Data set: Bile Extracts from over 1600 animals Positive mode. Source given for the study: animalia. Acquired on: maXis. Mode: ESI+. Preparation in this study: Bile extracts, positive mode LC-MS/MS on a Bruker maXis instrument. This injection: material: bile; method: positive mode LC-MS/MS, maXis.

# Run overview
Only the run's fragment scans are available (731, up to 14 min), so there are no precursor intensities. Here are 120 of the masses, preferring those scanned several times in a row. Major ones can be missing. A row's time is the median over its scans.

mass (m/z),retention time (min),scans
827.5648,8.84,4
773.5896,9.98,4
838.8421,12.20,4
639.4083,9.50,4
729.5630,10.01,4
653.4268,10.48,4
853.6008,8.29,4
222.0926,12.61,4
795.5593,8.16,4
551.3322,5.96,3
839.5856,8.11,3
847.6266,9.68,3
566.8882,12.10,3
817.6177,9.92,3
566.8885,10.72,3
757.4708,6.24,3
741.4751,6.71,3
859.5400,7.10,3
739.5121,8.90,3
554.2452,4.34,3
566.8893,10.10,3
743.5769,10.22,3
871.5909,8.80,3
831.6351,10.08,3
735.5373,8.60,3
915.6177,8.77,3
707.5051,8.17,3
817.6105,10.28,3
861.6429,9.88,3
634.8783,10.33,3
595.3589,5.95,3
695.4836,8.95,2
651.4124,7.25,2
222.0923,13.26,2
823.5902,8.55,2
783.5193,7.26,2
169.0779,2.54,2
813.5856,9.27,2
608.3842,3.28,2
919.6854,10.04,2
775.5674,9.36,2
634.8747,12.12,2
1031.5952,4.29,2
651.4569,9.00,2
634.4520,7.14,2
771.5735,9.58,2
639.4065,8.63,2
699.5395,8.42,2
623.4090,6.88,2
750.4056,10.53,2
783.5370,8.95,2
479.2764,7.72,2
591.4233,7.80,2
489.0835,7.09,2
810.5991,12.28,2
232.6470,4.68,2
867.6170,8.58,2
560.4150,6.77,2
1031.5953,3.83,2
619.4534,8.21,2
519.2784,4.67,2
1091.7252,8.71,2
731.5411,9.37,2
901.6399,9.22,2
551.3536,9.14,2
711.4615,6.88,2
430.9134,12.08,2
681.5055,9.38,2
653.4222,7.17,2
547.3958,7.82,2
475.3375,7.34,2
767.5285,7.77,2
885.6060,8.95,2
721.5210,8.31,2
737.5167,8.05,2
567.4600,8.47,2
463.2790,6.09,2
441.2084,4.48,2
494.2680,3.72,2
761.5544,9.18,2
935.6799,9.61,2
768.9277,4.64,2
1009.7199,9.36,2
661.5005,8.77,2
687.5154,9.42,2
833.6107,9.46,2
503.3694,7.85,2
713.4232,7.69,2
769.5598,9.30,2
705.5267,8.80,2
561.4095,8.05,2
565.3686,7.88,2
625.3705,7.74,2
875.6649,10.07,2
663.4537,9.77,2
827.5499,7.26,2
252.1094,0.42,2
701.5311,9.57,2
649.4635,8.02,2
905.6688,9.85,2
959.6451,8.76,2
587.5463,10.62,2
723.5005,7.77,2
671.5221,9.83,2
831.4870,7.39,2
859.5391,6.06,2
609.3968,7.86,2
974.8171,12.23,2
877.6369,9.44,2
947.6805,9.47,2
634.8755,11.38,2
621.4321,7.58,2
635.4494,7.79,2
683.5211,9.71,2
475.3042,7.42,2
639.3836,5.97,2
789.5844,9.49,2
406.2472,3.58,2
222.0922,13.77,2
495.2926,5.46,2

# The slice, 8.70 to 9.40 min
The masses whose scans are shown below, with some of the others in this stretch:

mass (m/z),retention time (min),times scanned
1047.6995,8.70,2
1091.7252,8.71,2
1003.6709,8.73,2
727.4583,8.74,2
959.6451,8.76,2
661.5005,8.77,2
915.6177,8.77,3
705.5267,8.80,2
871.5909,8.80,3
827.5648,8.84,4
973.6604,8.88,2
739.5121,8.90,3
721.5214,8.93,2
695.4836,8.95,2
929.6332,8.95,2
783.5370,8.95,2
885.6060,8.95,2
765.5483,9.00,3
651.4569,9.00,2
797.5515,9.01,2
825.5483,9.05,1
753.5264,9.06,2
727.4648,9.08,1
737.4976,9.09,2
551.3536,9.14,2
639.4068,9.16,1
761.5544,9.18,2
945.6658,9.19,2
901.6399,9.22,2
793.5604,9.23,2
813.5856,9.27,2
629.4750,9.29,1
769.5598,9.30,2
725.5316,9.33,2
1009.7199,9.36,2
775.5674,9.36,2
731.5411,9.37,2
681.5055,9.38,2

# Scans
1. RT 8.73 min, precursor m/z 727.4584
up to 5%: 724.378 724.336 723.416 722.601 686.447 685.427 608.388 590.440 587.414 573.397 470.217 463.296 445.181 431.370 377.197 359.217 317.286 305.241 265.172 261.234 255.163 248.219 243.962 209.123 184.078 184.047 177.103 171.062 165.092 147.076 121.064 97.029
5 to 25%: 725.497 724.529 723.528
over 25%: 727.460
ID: Ion formula C38H73KO8P+; adduct and structure open. Another ion of the same compound would help confirm this.

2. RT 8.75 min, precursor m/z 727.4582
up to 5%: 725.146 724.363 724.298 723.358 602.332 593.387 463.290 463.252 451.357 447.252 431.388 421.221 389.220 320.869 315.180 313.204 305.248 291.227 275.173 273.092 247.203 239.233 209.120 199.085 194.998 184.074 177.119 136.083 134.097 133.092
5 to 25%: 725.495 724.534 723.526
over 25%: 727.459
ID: Ion formula probably C38H73KO8P+. Another ion of the same compound would help confirm this.

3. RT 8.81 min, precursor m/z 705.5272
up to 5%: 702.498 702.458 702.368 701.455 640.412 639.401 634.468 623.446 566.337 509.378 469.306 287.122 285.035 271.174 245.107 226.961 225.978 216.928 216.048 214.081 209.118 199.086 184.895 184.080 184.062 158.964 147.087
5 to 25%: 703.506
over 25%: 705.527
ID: Ion formula C40H74NaO8+; adduct and structure open. Another ion of the same compound would help confirm this.

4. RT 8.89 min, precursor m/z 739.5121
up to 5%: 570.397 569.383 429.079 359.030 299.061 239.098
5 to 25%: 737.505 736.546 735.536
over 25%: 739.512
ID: Ion formula probably C41H73NO8P+. What was isolated is the M+1 isotope of that ion.

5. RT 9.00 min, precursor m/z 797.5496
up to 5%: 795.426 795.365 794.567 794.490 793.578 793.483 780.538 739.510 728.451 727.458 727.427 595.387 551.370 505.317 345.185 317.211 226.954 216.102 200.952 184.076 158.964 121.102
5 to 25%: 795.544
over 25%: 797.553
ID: Ion formula probably C42H80NNaO9P+. What was isolated is the M+1 isotope of that ion.

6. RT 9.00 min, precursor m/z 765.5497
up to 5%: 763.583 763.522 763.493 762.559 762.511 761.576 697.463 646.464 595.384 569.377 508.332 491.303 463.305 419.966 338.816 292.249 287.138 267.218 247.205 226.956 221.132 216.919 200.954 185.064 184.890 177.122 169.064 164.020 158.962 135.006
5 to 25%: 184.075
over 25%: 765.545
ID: Tentatively the lipid SM 38:6;O3 (C43H77N2O7P, [M+H]+).
Peak assignments:
- 169.064: C12H9O+
- 177.122: C7H17N2O3+
- 221.132: C17H17+
- 247.205: C17H27O+
- 292.249: C15H34NO4+
- 595.384: C32H56N2O6P+
- 765.545: C43H78N2O7P+ precursor

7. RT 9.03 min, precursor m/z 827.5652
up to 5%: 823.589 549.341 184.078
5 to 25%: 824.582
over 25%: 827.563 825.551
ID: Ion formula probably C43H85KN2O8P+. Another ion of the same compound would help confirm this.

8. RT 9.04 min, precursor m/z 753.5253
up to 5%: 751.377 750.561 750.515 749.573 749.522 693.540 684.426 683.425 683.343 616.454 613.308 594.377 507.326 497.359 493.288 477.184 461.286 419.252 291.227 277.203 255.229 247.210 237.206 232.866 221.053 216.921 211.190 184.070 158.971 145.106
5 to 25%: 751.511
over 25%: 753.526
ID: Ion formula probably C40H76NNaO8P+. What was isolated is the M+1 isotope of that ion.

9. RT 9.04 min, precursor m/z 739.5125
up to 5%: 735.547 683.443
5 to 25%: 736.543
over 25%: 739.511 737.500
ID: Ion formula probably C41H73NO8P+. What was isolated is the M+1 isotope of that ion.

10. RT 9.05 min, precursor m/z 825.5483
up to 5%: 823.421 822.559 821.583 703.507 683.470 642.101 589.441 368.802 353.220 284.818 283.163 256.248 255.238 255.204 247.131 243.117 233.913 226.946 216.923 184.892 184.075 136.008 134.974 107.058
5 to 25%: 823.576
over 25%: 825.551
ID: Ion formula probably C45H79NO10P+. What was isolated is the M+1 isotope of that ion.

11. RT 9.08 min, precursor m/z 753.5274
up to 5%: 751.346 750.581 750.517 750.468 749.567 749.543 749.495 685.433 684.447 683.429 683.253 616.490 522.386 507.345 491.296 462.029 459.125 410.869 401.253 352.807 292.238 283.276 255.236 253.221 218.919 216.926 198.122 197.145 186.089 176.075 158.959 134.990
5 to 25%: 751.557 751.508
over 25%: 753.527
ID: Ion formula probably C40H76NNaO8P+. What was isolated is the M+1 isotope of that ion.

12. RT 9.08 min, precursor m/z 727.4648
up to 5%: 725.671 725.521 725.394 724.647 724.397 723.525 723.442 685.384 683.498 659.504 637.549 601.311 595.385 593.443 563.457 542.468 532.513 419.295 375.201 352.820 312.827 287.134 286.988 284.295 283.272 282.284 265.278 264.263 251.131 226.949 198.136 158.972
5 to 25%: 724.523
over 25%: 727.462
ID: Ion formula C41H69NaO7P+; adduct and structure open. Another ion of the same compound would help confirm this.

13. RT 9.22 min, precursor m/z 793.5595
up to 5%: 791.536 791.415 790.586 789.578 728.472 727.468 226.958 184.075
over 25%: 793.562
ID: Ion formula probably C45H79NO8P+. What was isolated is the M+1 isotope of that ion.

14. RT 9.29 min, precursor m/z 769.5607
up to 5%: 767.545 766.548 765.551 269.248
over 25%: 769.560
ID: Ion formula probably C43H79NO8P+. What was isolated is the M+1 isotope of that ion.

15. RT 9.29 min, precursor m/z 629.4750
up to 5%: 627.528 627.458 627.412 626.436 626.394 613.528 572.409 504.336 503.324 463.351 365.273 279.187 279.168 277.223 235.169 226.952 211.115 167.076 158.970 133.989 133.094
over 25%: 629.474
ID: Ion formula probably C37H66NaO6+. A better scan would help confirm this.

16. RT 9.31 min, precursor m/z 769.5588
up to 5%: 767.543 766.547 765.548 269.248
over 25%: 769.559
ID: Ion formula probably C43H79NO8P+. What was isolated is the M+1 isotope of that ion.

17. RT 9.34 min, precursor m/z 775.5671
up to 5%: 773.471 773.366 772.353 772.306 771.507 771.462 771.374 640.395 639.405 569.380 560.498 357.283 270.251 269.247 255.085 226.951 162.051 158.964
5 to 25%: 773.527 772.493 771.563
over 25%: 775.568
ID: Ion formula probably C42H81NO9P+. What was isolated is the M+1 isotope of that ion.

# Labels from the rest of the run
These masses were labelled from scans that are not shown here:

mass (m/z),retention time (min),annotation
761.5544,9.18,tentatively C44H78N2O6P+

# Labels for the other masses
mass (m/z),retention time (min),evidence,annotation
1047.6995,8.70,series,"likely a PEG-type polymer or detergent, in a series with steps of C2H4O"
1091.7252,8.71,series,"likely a PEG-type polymer or detergent, in a series with steps of C2H4O"
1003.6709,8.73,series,"likely a PEG-type polymer or detergent, in a series with steps of C2H4O"
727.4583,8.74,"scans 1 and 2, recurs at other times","probably C38H73KO8P+ (perhaps background, or a peak's tail)"
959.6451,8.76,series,"likely a PEG-type polymer or detergent, in a series with steps of C2H4O"
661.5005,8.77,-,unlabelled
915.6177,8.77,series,"likely a PEG-type polymer or detergent, in a series with steps of C2H4O"
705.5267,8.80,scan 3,probably C40H74NaO8+
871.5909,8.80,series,"likely a PEG-type polymer or detergent, in a series with steps of C2H4O"
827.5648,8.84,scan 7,tentatively C43H85KN2O8P+
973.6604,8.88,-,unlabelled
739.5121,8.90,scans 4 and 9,"perhaps an isotope peak of C41H73NO8P+, in a PEG-type series, so probably a contaminant"
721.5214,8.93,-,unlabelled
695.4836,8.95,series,"likely a PEG-type polymer or detergent, in a series with steps of C2H4O"
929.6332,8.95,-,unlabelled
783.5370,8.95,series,"likely a PEG-type polymer or detergent, in a series with steps of C2H4O"
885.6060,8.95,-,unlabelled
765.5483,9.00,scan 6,"tentatively SM 38:6;O3, C43H77N2O7P [M+H]+"
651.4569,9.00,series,"likely a PEG-type polymer or detergent, in a series with steps of C2H4O"
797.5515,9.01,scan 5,perhaps an isotope peak of C42H80NNaO9P+
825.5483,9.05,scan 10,perhaps an isotope peak of C45H79NO10P+
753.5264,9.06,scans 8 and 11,perhaps an isotope peak of C40H76NNaO8P+
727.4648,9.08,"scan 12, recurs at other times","probably C41H69NaO7P+ (perhaps background, or a peak's tail)"
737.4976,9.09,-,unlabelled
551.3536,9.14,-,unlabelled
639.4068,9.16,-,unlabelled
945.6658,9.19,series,"likely a PEG-type polymer or detergent, in a series with steps of C2H4O"
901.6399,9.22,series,"likely a PEG-type polymer or detergent, in a series with steps of C2H4O"
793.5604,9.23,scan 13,perhaps an isotope peak of C45H79NO8P+
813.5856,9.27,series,"likely a PEG-type polymer or detergent, in a series with steps of C2H4O"
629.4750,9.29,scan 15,tentatively C37H66NaO6+
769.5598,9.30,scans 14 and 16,"perhaps an isotope peak of C43H79NO8P+, in a PEG-type series, so probably a contaminant"
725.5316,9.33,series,"likely a PEG-type polymer or detergent, in a series with steps of C2H4O"
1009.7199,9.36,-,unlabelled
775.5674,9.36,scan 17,perhaps an isotope peak of C42H81NO9P+
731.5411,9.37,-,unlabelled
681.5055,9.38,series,"likely a PEG-type polymer or detergent, in a series with steps of C2H4O"